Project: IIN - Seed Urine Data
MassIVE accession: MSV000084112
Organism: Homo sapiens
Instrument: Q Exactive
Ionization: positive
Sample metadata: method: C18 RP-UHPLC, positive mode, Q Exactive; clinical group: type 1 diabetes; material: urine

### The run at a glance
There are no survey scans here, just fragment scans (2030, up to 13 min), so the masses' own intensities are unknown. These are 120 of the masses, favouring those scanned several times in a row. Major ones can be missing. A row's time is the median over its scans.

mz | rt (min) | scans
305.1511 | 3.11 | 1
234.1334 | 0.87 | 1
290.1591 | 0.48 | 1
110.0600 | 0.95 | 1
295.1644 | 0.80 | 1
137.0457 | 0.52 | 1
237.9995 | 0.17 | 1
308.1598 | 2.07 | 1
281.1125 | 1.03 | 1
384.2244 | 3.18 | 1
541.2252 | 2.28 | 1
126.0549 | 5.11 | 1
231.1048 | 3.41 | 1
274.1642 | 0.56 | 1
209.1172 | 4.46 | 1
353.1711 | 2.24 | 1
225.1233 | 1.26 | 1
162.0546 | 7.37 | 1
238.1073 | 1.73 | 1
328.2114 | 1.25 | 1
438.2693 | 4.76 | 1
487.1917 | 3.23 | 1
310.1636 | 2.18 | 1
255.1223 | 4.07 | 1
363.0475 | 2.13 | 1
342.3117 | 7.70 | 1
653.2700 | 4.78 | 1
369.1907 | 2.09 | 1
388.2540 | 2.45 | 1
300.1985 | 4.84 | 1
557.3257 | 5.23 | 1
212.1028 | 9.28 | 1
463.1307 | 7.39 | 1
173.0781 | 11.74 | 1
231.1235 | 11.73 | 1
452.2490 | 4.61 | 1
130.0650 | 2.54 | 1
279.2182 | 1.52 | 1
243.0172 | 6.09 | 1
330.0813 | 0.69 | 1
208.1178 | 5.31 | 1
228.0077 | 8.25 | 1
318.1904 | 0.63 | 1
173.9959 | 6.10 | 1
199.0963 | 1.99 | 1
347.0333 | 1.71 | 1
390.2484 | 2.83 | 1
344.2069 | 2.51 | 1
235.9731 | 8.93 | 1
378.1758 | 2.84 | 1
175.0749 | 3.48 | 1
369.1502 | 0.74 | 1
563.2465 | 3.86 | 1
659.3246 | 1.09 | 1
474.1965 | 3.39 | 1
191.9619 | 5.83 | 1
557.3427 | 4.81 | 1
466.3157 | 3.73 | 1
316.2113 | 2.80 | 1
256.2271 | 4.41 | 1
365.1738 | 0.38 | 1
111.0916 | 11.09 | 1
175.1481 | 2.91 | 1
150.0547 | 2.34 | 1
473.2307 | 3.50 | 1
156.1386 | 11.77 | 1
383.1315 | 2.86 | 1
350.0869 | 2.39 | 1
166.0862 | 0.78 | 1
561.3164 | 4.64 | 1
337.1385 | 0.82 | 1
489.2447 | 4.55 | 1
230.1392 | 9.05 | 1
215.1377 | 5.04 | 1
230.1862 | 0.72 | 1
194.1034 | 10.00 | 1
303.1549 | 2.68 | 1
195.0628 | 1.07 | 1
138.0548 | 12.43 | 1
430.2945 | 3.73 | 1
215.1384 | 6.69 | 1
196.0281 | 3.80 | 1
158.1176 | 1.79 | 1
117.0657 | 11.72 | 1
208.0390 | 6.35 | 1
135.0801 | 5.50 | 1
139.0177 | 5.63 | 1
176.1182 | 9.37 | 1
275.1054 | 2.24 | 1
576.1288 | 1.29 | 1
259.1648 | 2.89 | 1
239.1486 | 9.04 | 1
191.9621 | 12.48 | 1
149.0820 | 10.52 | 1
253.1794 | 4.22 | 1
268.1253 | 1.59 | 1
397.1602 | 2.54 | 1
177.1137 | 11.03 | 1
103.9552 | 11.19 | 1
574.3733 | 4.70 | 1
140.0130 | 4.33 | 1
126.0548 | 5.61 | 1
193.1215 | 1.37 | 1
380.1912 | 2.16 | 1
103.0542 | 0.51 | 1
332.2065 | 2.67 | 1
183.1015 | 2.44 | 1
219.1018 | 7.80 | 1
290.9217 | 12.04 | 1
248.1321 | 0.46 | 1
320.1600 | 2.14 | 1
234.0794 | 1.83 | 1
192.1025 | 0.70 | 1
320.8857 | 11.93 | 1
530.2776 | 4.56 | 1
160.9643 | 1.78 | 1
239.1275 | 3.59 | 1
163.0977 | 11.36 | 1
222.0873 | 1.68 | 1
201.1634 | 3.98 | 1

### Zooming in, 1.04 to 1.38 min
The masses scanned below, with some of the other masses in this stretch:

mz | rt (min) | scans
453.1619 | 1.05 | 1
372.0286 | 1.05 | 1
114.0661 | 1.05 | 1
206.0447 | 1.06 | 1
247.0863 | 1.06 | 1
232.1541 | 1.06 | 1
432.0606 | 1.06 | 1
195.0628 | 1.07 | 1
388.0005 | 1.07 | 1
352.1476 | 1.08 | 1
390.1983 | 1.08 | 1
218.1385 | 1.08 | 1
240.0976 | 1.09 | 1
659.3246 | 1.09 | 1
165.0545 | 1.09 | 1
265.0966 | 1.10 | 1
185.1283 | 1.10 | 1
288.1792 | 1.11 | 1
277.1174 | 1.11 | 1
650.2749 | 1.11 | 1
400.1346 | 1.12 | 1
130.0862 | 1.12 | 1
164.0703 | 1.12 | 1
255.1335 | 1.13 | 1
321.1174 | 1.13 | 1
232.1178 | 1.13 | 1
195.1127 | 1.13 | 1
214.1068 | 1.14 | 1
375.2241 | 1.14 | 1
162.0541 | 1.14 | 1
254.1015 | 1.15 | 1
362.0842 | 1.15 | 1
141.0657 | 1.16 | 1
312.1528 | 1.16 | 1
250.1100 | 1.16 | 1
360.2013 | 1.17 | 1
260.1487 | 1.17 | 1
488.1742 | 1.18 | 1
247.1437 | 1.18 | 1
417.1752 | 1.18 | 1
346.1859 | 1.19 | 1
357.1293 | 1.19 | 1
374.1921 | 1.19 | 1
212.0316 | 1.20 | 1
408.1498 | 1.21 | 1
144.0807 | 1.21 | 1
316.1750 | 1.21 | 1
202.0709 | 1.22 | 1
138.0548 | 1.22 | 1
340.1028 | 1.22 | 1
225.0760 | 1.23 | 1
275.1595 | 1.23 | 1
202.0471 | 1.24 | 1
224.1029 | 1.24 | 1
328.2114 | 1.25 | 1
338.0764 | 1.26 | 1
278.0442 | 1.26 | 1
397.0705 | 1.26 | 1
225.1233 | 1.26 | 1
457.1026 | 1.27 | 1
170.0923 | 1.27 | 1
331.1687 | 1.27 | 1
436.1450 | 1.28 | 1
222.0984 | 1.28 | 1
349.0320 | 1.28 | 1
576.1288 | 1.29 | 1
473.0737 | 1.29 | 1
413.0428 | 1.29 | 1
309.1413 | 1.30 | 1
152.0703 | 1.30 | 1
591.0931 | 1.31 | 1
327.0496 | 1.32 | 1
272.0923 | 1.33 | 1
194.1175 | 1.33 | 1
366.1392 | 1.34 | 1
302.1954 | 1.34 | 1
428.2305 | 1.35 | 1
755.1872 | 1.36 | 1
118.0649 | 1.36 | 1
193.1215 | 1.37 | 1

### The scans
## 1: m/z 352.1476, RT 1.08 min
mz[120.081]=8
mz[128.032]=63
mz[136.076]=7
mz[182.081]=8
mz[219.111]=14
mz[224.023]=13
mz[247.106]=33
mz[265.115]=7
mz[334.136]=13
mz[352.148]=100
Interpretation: Likely formula C14H23N3O6 ([M+Na]+, ion C14H23N3NaO6+). Estimated probability 0.93.
Assigned peaks: 120.081 = C8H10N+; 128.032 = C3H7NNaO3+; 136.076 = C8H10NO+; 182.081 = C9H12NO3+; 219.111 = C10H16N2NaO2+; 247.106 = C11H16N2NaO3+; 265.115 = C11H18N2NaO4+ (C3H5NO2 lost); 334.136 = C14H21N3NaO5+ (H2O lost); 352.148 = precursor

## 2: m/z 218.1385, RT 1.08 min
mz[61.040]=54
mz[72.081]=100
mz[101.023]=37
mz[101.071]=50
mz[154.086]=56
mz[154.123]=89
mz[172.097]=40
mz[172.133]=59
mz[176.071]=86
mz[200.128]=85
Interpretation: Ion formula C10H20NO4+; adduct and structure open. Estimated probability 1.00.
Assigned peaks: 72.081 = C4H10N+; 101.023 = C4H5O3+; 154.086 = C8H12NO2+; 154.123 = C9H16NO+ (CH2O2 + H2O lost); 172.097 = C8H14NO3+ (C2H6O lost); 172.133 = C9H18NO2+ (CH2O2 lost); 200.128 = C10H18NO3+ (H2O lost)

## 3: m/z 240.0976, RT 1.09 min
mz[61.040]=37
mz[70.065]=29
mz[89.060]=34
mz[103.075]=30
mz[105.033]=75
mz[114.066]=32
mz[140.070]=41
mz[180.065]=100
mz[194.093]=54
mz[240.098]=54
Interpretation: Ion formula C10H14N3O4+; adduct and structure open. Estimated probability 0.99.
Assigned peaks: 70.065 = C4H8N+; 89.060 = C4H9O2+; 103.075 = C5H11O2+; 105.033 = C7H5O+; 114.066 = C4H8N3O+; 140.070 = C7H10NO2+; 180.065 = C9H10NO3+ (CH4N2O lost); 194.093 = C9H12N3O2+ (CH2O2 lost); 240.098 = precursor

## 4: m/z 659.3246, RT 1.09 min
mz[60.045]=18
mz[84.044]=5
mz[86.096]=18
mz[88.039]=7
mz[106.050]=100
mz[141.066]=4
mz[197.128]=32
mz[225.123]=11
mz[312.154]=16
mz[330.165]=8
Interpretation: Tentative composition C28H47N6O12+. Estimated probability 0.89.
Assigned peaks: 60.045 = C2H6NO+; 84.044 = C4H6NO+; 86.096 = C5H12N+; 88.039 = C3H6NO2+; 106.050 = C3H8NO3+; 197.128 = C10H17N2O2+; 225.123 = C11H17N2O3+; 312.154 = C14H22N3O5+; 330.165 = C14H24N3O6+
Candidates for C14H23N3O6 [2M+H]+, with the chance of each: CC(C)CC(NC(=O)C1CCC(=O)N1)C(=O)NC(CO)C(=O)O (in silico): 20%; none of these: 80%

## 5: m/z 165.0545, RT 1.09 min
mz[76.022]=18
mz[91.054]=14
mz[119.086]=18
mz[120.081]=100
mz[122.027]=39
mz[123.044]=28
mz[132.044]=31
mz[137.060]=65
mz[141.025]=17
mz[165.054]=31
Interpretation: Neutral losses: CO to 137.060, C2H2O to 123.044, C2H2O3 to 91.054. Fragments with one fitting formula: 123.044 C7H7O2+, 91.054 C7H7+. No confident formula. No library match.

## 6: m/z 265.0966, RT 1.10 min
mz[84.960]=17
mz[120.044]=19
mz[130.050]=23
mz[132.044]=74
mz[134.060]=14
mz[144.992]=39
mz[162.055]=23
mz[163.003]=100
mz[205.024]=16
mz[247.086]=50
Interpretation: Likely formula C16H12N2O2 ([M+H]+, ion C16H13N2O2+).

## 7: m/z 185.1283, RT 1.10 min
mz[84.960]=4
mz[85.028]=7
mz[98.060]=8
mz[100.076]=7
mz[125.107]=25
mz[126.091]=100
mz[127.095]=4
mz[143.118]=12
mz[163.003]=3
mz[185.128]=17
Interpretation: Ion formula C9H17N2O2+; adduct and structure open. Estimated probability 1.00.
Assigned peaks: 85.028 = C4H5O2+; 98.060 = C5H8NO+ (C4H9NO lost); 100.076 = C5H10NO+ (C4H7NO lost); 125.107 = C7H13N2+ (C2H4O2 lost); 126.091 = C7H12NO+ (C2H5NO lost); 143.118 = C7H15N2O+ (C2H2O lost); 185.128 = precursor

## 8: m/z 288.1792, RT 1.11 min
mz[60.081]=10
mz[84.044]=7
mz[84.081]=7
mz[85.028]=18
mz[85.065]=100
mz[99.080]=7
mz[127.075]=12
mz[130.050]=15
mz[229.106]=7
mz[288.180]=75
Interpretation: Likely formula C14H25NO5 ([M+H]+, ion C14H26NO5+). Estimated probability 0.87.
Assigned peaks: 60.081 = C3H10N+; 84.044 = C4H6NO+; 84.081 = C5H10N+; 85.028 = C4H5O2+; 85.065 = C5H9O+; 99.080 = C6H11O+; 127.075 = C7H11O2+; 130.050 = C5H8NO3+; 229.106 = C11H17O5+ (C3H9N lost); 288.180 = precursor
Candidates for C14H25NO5 [M+H]+, with the chance of each: C[N+](C)(C)CC(CC(=O)[O-])OC(=O)CC1CCCCO1 (in silico): 9%; none of these: 91%

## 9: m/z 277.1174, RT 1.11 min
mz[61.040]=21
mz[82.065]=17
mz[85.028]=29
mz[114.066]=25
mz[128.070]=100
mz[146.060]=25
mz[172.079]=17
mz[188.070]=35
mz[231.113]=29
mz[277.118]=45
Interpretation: Tentative composition C14H17N2O4+. Estimated probability 0.83.
Assigned peaks: 82.065 = C5H8N+; 85.028 = C4H5O2+; 128.070 = C6H10NO2+; 146.060 = C9H8NO+; 188.070 = C11H10NO2+ (C3H7NO2 lost); 231.113 = C13H15N2O2+ (CH2O2 lost); 277.118 = precursor

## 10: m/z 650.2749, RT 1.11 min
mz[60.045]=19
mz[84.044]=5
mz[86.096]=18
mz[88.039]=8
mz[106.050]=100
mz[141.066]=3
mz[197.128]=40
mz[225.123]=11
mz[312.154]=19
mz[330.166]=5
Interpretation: Fragments with one fitting formula: 106.050 C3H8NO3+, 88.039 C3H6NO2+, 86.096 C5H12N+, 60.045 C2H6NO+. No confident formula. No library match.

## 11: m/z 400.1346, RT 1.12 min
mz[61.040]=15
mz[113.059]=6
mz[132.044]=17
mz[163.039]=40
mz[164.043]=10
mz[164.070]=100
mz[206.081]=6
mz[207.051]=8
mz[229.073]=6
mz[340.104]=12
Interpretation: Formula candidates: C16H22N3O9+ 0.69. If C16H22N3O9+: assigned ions: 340.104 C15H18NO8+, 206.081 C11H12NO3+, 164.070 C9H10NO2+, 163.039 C9H7O3+, 132.044 C8H6NO+, 113.059 C6H9O2+. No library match.

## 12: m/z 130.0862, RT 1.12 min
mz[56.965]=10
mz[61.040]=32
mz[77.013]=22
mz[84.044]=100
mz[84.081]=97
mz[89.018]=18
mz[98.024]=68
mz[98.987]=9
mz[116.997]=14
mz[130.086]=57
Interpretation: Likely formula C6H11NO2 ([M+H]+, ion C6H12NO2+). Estimated probability 0.80.
Assigned peaks: 84.044 = C4H6NO+ (C2H6O lost); 84.081 = C5H10N+ (CH2O2 lost); 130.086 = precursor

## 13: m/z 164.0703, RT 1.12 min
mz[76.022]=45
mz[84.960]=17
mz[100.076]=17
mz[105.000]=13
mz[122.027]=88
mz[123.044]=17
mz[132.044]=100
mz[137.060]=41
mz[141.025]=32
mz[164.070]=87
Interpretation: Likely formula C9H9NO2 ([M+H]+, ion C9H10NO2+).

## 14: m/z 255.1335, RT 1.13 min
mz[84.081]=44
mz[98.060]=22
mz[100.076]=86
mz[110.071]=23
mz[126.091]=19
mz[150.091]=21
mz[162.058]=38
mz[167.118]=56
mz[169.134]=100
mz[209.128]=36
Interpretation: Likely formula C12H18N2O4 ([M+H]+, ion C12H19N2O4+). Estimated probability 0.79.
Assigned peaks: 84.081 = C5H10N+; 98.060 = C5H8NO+; 100.076 = C5H10NO+; 126.091 = C7H12NO+; 150.091 = C9H12NO+; 167.118 = C9H15N2O+ (C3H4O3 lost); 169.134 = C9H17N2O+ (C3H2O3 lost); 209.128 = C11H17N2O2+ (CH2O2 lost)
Candidates for C12H18N2O4 [M+H]+, with the chance of each: CC#CC(=O)NCCCCC(NC(C)=O)C(=O)O (in silico): 10%; 2-acetamido-6-(5-oxo-2H-pyrrol-1-yl)hexanoic acid, CC(=O)NC(CCCCN1CC=CC1=O)C(=O)O: 7%; none of these: 83%

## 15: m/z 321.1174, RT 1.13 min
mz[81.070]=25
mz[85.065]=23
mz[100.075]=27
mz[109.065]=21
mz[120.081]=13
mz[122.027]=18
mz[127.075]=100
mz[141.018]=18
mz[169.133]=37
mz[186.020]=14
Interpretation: Fragments with one fitting formula: 169.133 C9H17N2O+, 127.075 C7H11O2+, 120.081 C8H10N+, 109.065 C7H9O+, 85.065 C5H9O+, 81.070 C6H9+. No confident formula. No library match.

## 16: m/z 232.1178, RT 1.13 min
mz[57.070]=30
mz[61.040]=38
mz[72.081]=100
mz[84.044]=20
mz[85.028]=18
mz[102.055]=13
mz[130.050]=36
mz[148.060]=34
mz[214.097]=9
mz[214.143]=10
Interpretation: Likely formula C10H17NO5 ([M+H]+, ion C10H18NO5+). Estimated probability 0.97.
Assigned peaks: 57.070 = C4H9+; 72.081 = C4H10N+; 84.044 = C4H6NO+; 85.028 = C4H5O2+; 102.055 = C4H8NO2+; 130.050 = C5H8NO3+; 148.060 = C5H10NO4+ (C5H8O lost)
Candidates for C10H17NO5 [M+H]+, with the chance of each: CC(C)CC(=O)NC(CCC(=O)O)C(=O)O: 18%; 2-(2-methylbutanoylamino)pentanedioic acid, CCC(C)C(=O)NC(CCC(=O)O)C(=O)O: 10%; none of these: 72%

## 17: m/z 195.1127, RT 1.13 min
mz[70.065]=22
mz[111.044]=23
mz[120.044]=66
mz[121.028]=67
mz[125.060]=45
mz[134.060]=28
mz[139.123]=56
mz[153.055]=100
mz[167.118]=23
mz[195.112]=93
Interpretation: Likely formula C10H14N2O2 ([M+H]+, ion C10H15N2O2+). Estimated probability 0.75.
Assigned peaks: 70.065 = C4H8N+; 111.044 = C6H7O2+ (C4H8N2 lost); 120.044 = C7H6NO+ (C3H9NO lost); 121.028 = C7H5O2+ (C3H10N2 lost); 125.060 = C7H9O2+ (C3H6N2 lost); 134.060 = C8H8NO+ (C2H7NO lost); 139.123 = C8H15N2+ (C2O2 lost); 167.118 = C9H15N2O+ (CO lost); 195.112 = precursor
Candidates for C10H14N2O2 [M+H]+, with the chance of each: O=C1C2CCCN2C(=O)C2CCCN12: 11%; none of these: 89%

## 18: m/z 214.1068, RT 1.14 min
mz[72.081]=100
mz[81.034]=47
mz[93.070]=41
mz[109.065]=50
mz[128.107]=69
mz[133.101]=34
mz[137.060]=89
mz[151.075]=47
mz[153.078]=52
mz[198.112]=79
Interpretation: Ion formula C10H16NO4+; adduct and structure open. Estimated probability 1.00.
Assigned peaks: 72.081 = C4H10N+; 81.034 = C5H5O+; 93.070 = C7H9+; 109.065 = C7H9O+; 128.107 = C7H14NO+ (C3H2O3 lost); 137.060 = C8H9O2+ (C2H7NO2 lost); 151.075 = C9H11O2+ (CH5NO2 lost); 153.078 = C8H11NO2+•

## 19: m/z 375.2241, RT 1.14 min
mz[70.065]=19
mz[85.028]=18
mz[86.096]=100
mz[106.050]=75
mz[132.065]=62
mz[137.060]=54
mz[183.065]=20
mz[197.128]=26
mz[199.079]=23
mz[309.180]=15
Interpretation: Tentative composition C16H31N4O6+. The call may need more than this one scan. Estimated probability 0.51.
Assigned peaks: 70.065 = C4H8N+; 85.028 = C4H5O2+; 86.096 = C5H12N+; 106.050 = C3H8NO3+; 132.065 = C5H10NO3+; 137.060 = C8H9O2+; 183.065 = C9H11O4+; 197.128 = C10H17N2O2+

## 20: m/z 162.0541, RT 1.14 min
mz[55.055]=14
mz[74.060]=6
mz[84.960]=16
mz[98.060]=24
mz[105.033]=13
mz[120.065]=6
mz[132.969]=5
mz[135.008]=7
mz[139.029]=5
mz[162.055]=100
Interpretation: Tentative composition C9H8NO2+. A better scan would help confirm this.

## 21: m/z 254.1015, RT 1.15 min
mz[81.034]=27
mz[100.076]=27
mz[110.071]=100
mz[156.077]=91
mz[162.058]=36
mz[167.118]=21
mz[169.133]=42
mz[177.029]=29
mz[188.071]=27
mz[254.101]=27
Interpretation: Tentative composition C12H16NO5+. A better scan would help confirm this.

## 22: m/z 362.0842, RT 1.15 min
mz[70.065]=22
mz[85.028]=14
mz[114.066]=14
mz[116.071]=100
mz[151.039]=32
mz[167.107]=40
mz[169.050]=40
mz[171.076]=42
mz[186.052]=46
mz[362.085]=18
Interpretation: Tentative composition C15H17NNaO8+. A better scan would help confirm this. Estimated probability 0.71.
Assigned peaks: 70.065 = C4H8N+; 85.028 = C4H5O2+; 116.071 = C5H10NO2+; 151.039 = C8H7O3+; 167.107 = C10H15O2+; 169.050 = C8H9O4+; 186.052 = C9H9NNaO2+; 362.085 = precursor

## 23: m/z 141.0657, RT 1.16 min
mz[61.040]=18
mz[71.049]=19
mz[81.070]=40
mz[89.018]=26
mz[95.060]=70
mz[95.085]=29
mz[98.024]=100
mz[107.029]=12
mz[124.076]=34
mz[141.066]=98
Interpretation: Likely formula C6H8N2O2 ([M+H]+, ion C6H9N2O2+). Estimated probability 0.89.
Assigned peaks: 71.049 = C4H7O+ (C2H2N2O lost); 95.060 = C5H7N2+ (CH2O2 lost); 98.024 = C4H4NO2+ (C2H5N lost); 141.066 = precursor

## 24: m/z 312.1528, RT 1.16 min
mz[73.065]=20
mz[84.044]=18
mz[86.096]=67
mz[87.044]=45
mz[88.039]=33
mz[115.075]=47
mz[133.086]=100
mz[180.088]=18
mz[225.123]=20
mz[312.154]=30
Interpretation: Fragments with one fitting formula: 133.086 C6H13O3+, 115.075 C6H11O2+, 88.039 C3H6NO2+, 87.044 C4H7O2+, 86.096 C5H12N+, 84.044 C4H6NO+, 73.065 C4H9O+. Formula candidates: C12H23N3NaO5+ 0.11. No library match.

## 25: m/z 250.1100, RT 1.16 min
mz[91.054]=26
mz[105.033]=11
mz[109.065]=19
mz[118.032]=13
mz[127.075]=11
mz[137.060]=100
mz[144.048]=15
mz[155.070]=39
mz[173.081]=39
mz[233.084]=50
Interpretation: Tentative composition C10H20NO4S+. Estimated probability 0.81.
Assigned peaks: 91.054 = C7H7+; 105.033 = C7H5O+; 109.065 = C7H9O+; 118.032 = C4H8NOS+; 127.075 = C7H11O2+; 137.060 = C8H9O2+; 144.048 = C6H10NOS+; 155.070 = C8H11O3+; 173.081 = C8H13O4+ (C2H7NS lost); 233.084 = C10H17O4S+ (NH3 lost)

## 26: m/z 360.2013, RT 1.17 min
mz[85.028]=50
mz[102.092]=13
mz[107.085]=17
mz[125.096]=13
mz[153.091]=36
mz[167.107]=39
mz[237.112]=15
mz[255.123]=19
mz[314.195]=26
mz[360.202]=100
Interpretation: A weak lead: CAR 10:2;O3, C17H29NO7, [M+H]+. Estimated probability 0.54.
Assigned peaks: 85.028 = C4H5O2+; 102.092 = C5H12NO+; 107.085 = C8H11+; 125.096 = C8H13O+; 153.091 = C9H13O2+; 167.107 = C10H15O2+; 255.123 = C13H19O5+; 314.195 = C16H28NO5+ (CH2O2 lost); 360.202 = precursor

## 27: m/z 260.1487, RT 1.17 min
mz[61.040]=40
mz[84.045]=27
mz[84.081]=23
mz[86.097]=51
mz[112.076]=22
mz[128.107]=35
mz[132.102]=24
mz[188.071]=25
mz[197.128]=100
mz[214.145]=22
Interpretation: Likely formula C12H21NO5 ([M+H]+, ion C12H22NO5+). A better scan would help confirm this. Estimated probability 0.75.
Assigned peaks: 84.045 = C4H6NO+; 84.081 = C5H10N+; 86.097 = C5H12N+; 112.076 = C6H10NO+; 128.107 = C7H14NO+; 132.102 = C6H14NO2+; 214.145 = C11H20NO3+ (CH2O2 lost)

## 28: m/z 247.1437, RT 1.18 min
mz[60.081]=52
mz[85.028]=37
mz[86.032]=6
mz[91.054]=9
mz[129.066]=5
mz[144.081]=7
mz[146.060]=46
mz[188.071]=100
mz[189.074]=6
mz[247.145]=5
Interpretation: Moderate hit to Hypaphorine, C(Cc1c[nH]c2ccccc12)(C(=O)[O-])[N+](C)(C)C; C14H18N2O2 as [M+H]+. The formula is firmer than the structure.
Assigned peaks: 60.081 = C3H10N+; 144.081 = C10H10N+; 146.060 = C9H8NO+; 188.071 = C11H10NO2+ (C3H9N lost); 247.145 = precursor

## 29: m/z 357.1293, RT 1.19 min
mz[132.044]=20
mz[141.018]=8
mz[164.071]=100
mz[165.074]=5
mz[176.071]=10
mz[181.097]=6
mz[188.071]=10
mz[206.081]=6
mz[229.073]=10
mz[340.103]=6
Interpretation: Likely formula C15H17NO8 ([M+NH4]+, ion C15H21N2O8+). Estimated probability 0.99.
Assigned peaks: 132.044 = C8H6NO+; 141.018 = C6H5O4+; 164.071 = C9H10NO2+; 176.071 = C10H10NO2+; 181.097 = C9H13N2O2+; 188.071 = C11H10NO2+; 206.081 = C11H12NO3+; 229.073 = C13H11NO3+•; 340.103 = C15H18NO8+ (NH3 lost)
Candidates for C15H17NO8 [M+NH4]+, with the chance of each: 6-Hydroxy-5-methoxyindole glucuronide, COc1cc2cc[nH]c2cc1OC1OC(C(=O)O)C(O)C(O)C1O: 11%; 5-Hydroxy-6-methoxyindole glucuronide, COc1cc2[nH]ccc2cc1OC1OC(C(=O)O)C(O)C(O)C1O: 4%; none of these: 85%

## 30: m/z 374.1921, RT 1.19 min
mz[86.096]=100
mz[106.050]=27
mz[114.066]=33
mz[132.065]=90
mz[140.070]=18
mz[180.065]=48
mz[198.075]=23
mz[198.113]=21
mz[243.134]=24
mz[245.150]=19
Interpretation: Neutral losses: C5H7NO3 to 245.150. Fragments with one fitting formula: 132.065 C5H10NO3+, 114.066 C4H8N3O+, 106.050 C3H8NO3+, 86.096 C5H12N+. No confident formula. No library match.

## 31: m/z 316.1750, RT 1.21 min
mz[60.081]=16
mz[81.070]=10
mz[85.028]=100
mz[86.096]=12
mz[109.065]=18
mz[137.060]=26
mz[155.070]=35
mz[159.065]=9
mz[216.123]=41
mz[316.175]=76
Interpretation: Lipid: CAR 8:2;O2 (C15H25NO6, [M+H]+).
Assigned peaks: 60.081 = C3H10N+; 81.070 = C6H9+; 85.028 = C4H5O2+; 86.096 = C5H12N+; 109.065 = C7H9O+; 137.060 = C8H9O2+; 155.070 = C8H11O3+; 159.065 = C7H11O4+; 216.123 = C10H18NO4+; 316.175 = precursor

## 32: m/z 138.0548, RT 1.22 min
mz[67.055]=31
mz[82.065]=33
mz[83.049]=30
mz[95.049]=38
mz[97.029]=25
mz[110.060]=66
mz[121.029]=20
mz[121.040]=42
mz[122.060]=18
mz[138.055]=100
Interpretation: Ion formula C7H8NO2+; adduct and structure open. Estimated probability 0.98.
Assigned peaks: 67.055 = C5H7+ (C2HNO2 lost); 82.065 = C5H8N+ (C2O2 lost); 83.049 = C5H7O+ (C2HNO lost); 95.049 = C6H7O+ (HNCO lost); 97.029 = C5H5O2+ (C2H3N lost); 110.060 = C6H8NO+ (CO lost); 121.029 = C7H5O2+ (NH3 lost); 138.055 = precursor

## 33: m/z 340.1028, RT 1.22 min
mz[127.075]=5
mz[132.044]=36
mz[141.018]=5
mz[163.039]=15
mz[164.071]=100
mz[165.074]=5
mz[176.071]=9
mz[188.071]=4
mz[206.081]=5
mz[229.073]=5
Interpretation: Comes out with scan 29, and the two masses fit one molecule, C15H17NO8, as [M+NH4]+ there and [M+H]+ here. The ion is then C15H18NO8+.
Assigned peaks: 127.075 = C7H11O2+; 132.044 = C8H6NO+; 141.018 = C6H5O4+; 163.039 = C9H7O3+; 164.071 = C9H10NO2+; 176.071 = C10H10NO2+; 188.071 = C11H10NO2+; 206.081 = C11H12NO3+

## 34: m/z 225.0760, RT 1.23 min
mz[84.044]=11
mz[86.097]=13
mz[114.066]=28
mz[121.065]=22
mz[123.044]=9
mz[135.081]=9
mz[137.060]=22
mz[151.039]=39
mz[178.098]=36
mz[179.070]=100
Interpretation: Neutral losses: CH2O2 to 179.070. Fragments with one fitting formula: 135.081 C9H11O+, 123.044 C7H7O2+, 121.065 C8H9O+, 114.066 C4H8N3O+, 84.044 C4H6NO+. No confident formula. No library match.

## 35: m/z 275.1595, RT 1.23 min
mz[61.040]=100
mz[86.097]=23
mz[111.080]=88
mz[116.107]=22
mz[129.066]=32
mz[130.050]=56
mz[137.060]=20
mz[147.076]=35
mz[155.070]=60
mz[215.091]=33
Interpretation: Likely formula C12H22N2O5 ([M+H]+, ion C12H23N2O5+). Estimated probability 0.96. Class: Carboxylic acids and derivatives.
Assigned peaks: 86.097 = C5H12N+; 111.080 = C7H11O+; 116.107 = C6H14NO+; 129.066 = C5H9N2O2+; 130.050 = C5H8NO3+; 137.060 = C8H9O2+; 147.076 = C5H11N2O3+; 155.070 = C8H11O3+; 215.091 = C10H15O5+ (C2H8N2 lost)
Candidates for C12H22N2O5 [M+H]+, with the chance of each: N(2)-(3-hydroxy-3-methylhexanoyl)-glutamine, CCCC(C)(O)CC(=O)NC(CCC(N)=O)C(=O)O: 6%; 5-amino-2-(3-hydroxyheptanoylamino)-5-oxopentanoic acid, CCCCC(O)CC(=O)NC(CCC(N)=O)C(=O)O (in silico): 4%; none of these: 90%

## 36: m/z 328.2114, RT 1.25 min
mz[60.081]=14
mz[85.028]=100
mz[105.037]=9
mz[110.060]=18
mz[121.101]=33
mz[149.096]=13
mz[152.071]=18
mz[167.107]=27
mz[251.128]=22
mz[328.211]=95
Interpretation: [M+H]+ of CAR 10:2;O, C17H29NO5 (rule-based lipid annotation).
Assigned peaks: 60.081 = C3H10N+; 85.028 = C4H5O2+; 110.060 = C6H8NO+; 121.101 = C9H13+; 149.096 = C10H13O+; 152.071 = C8H10NO2+; 167.107 = C10H15O2+; 251.128 = C14H19O4+; 328.211 = precursor

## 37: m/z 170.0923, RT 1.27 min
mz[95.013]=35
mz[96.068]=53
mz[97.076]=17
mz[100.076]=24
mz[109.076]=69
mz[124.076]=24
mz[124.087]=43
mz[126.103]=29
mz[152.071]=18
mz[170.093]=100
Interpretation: Likely formula C7H11N3O2 ([M+H]+, ion C7H12N3O2+). Estimated probability 0.97.
Assigned peaks: 95.013 = C5H3O2+ (C2H9N3 lost); 97.076 = C5H9N2+ (C2H3NO2 lost); 100.076 = C5H10NO+ (C2H2N2O lost); 109.076 = C6H9N2+ (CH3NO2 lost); 124.087 = C6H10N3+ (CH2O2 lost); 126.103 = C6H12N3+ (CO2 lost); 170.093 = precursor
Candidates for C7H11N3O2 [M+H]+, with the chance of each: 3-methylhistidine, Cn1cncc1CC(N)C(=O)O: 43%; 1-Methyl-L-histidine, Cn1cnc(CC(N)C(=O)O)c1: 11%; none of these: 46%

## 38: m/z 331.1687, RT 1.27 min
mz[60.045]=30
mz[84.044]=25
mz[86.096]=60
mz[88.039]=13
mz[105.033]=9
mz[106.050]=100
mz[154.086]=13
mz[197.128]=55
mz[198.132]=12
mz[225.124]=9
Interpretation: Formula candidates: C15H27N2O4S+ 0.65. The first would be C15H26N2O4S as [M+H]+. If C15H27N2O4S+: fragments: 225.124 C11H17N2O3+, 197.128 C10H17N2O2+, 154.086 C8H12NO2+, 106.050 C3H8NO3+, 105.033 C7H5O+, 88.039 C3H6NO2+, 86.096 C5H12N+, 84.044 C4H6NO+, 60.045 C2H6NO+. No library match.

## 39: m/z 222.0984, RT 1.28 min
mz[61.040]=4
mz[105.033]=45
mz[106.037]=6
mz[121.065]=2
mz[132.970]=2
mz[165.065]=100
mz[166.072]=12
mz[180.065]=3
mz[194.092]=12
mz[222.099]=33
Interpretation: Ion formula C9H12N5O2+; adduct and structure open. Estimated probability 0.93.
Assigned peaks: 165.065 = C6H7N5O+•; 166.072 = C6H8N5O+ (C3H4O lost); 222.099 = precursor

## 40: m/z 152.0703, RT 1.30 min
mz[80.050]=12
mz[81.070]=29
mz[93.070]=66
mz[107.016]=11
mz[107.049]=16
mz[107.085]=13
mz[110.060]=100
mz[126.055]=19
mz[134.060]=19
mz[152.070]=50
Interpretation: Ion formula C8H10NO2+; adduct and structure open. Estimated probability 1.00.
Assigned peaks: 80.050 = C5H6N+ (C3H4O2 lost); 81.070 = C6H9+ (C2HNO2 lost); 93.070 = C7H9+ (CHNO2 lost); 107.049 = C7H7O+ (CH3NO lost); 110.060 = C6H8NO+ (C2H2O lost); 126.055 = C6H8NO2+ (C2H2 lost); 134.060 = C8H8NO+ (H2O lost); 152.070 = precursor

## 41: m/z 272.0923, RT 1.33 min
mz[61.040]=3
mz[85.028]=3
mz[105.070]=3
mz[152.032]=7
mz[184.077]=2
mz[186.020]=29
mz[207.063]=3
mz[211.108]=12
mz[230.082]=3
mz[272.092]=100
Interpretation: Likely formula C10H19NO4S ([M+Na]+, ion C10H19NNaO4S+). Estimated probability 0.90.
Assigned peaks: 85.028 = C4H5O2+; 105.070 = C8H9+; 152.032 = C5H7NNaO3+; 184.077 = C7H15NNaOS+ (C3H4O3 lost); 186.020 = C5H9NNaO3S+ (C5H10O lost); 230.082 = C8H17NNaO3S+ (C2H2O lost); 272.092 = precursor
Candidates for C10H19NO4S [M+Na]+, with the chance of each: N-acetylfelinine*, CC(=O)NC(CSC(C)(C)CCO)C(=O)O: 38%; none of these: 62%

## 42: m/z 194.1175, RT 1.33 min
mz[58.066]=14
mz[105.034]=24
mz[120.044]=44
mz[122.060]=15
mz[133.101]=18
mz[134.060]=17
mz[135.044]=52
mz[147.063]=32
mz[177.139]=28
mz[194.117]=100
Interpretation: Ion formula C11H16NO2+; adduct and structure open. Estimated probability 0.98.
Assigned peaks: 58.066 = C3H8N+; 105.034 = C7H5O+ (C4H11NO lost); 120.044 = C7H6NO+ (C4H10O lost); 122.060 = C7H8NO+ (C4H8O lost); 133.101 = C10H13+ (CH3NO2 lost); 134.060 = C8H8NO+ (C3H8O lost); 135.044 = C8H7O2+ (C3H9N lost); 194.117 = precursor

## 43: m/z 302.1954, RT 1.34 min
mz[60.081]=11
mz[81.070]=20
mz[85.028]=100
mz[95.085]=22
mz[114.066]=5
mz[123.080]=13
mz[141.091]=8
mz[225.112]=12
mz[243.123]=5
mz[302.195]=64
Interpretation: Level 3: CAR 8:1;O | C15H27NO5 | [M+H]+.
Assigned peaks: 60.081 = C3H10N+; 81.070 = C6H9+; 85.028 = C4H5O2+; 95.085 = C7H11+; 123.080 = C8H11O+; 141.091 = C8H13O2+; 225.112 = C12H17O4+; 243.123 = C12H19O5+ (C3H9N lost); 302.195 = precursor

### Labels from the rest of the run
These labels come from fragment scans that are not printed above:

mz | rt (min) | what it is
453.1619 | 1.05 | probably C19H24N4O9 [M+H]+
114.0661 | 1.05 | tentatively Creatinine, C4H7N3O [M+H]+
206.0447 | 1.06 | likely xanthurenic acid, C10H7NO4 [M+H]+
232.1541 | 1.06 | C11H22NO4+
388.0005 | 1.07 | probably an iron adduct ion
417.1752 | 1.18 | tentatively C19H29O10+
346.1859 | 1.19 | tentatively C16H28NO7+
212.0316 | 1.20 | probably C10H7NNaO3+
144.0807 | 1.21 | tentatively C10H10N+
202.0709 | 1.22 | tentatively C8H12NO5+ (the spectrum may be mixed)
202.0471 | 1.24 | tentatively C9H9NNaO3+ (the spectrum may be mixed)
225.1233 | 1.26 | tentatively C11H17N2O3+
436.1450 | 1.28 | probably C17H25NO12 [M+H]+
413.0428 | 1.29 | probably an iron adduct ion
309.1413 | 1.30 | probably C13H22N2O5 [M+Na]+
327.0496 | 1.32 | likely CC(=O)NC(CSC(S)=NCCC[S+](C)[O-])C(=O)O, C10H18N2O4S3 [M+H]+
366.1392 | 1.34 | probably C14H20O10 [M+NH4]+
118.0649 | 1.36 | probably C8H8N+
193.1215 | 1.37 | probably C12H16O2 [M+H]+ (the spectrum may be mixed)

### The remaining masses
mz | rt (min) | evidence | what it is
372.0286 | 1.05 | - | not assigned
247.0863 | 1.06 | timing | probably [M+H-H2O]+ of the molecule that gives 265.0966 (C16H12N2O2)
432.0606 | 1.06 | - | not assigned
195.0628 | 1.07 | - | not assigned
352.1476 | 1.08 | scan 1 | probably C14H23N3O6 [M+Na]+
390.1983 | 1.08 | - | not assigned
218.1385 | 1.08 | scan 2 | C10H20NO4+
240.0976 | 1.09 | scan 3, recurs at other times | C10H14N3O4+ (perhaps background, or a peak's tail)
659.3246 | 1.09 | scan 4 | tentatively C28H47N6O12+
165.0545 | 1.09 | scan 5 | not assigned
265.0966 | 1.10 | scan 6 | probably C16H12N2O2 [M+H]+
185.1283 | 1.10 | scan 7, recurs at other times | C9H17N2O2+ (perhaps background, or a peak's tail)
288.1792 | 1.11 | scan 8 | probably C14H25NO5 [M+H]+
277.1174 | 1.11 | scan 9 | tentatively C14H17N2O4+
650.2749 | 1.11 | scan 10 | not assigned
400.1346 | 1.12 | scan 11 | not assigned
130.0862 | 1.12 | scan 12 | probably C6H11NO2 [M+H]+
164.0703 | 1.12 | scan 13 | probably C9H9NO2 [M+H]+
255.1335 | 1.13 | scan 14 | probably C12H18N2O4 [M+H]+
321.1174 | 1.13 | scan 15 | not assigned
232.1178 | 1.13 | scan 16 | probably C10H17NO5 [M+H]+
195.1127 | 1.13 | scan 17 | probably C10H14N2O2 [M+H]+
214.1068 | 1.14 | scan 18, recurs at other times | C10H16NO4+ (perhaps background, or a peak's tail)
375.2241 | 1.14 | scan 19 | tentatively C16H31N4O6+
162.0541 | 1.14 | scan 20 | tentatively C9H8NO2+
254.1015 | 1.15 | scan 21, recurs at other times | tentatively C12H16NO5+ (perhaps background, or a peak's tail)
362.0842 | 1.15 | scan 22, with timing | probably [M+Na]+ of the molecule that gives 340.1028 (C15H17NO8)
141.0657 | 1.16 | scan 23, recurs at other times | probably C6H8N2O2 [M+H]+ (perhaps background, or a peak's tail)
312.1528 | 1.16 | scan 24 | not assigned
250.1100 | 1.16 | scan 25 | tentatively C10H20NO4S+
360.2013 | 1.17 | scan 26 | tentatively CAR 10:2;O3, C17H29NO7 [M+H]+
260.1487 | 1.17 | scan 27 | probably C12H21NO5 [M+H]+
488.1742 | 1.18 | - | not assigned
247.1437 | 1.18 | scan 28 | tentatively Hypaphorine or an isomer, C14H18N2O2 [M+H]+
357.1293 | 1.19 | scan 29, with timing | probably [M+NH4]+ of the molecule that gives 340.1028 (C15H17NO8)
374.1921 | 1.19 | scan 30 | not assigned
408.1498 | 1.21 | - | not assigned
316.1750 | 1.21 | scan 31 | CAR 8:2;O2, C15H25NO6 [M+H]+
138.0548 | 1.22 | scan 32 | C7H8NO2+
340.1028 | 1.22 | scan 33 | probably C15H17NO8 [M+H]+
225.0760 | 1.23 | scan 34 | not assigned
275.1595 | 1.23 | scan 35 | probably C12H22N2O5 [M+H]+
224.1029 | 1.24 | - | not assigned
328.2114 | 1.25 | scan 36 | CAR 10:2;O, C17H29NO5 [M+H]+
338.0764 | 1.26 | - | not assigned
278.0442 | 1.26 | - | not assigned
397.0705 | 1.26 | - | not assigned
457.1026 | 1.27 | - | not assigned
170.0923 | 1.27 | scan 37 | probably C7H11N3O2 [M+H]+
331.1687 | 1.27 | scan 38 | not assigned
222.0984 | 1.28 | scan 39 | C9H12N5O2+
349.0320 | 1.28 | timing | probably [M+Na]+ of the molecule that gives 327.0496 (likely CC(=O)NC(CSC(S)=NCCC[S+](C)[O-])C(=O)O)
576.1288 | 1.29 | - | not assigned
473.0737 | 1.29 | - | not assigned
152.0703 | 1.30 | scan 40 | C8H10NO2+
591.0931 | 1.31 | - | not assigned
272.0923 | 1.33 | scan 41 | probably C10H19NO4S [M+Na]+
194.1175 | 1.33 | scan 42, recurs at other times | C11H16NO2+ (perhaps background, or a peak's tail)
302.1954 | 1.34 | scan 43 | CAR 8:1;O, C15H27NO5 [M+H]+
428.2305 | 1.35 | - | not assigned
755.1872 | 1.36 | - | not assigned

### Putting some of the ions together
- At 1.10 min, 2 masses probably come from one molecule, C16H12N2O2: 265.0966 [M+H]+ and 247.0863 [M+H-H2O]+.
- At 1.22 min, 3 masses probably come from one molecule, C15H17NO8: 340.1028 [M+H]+, 362.0842 [M+Na]+ and 357.1293 [M+NH4]+.
- At 1.32 min, 2 masses probably come from one molecule, likely CC(=O)NC(CSC(S)=NCCC[S+](C)[O-])C(=O)O (C10H18N2O4S3): 327.0496 [M+H]+ and 349.0320 [M+Na]+.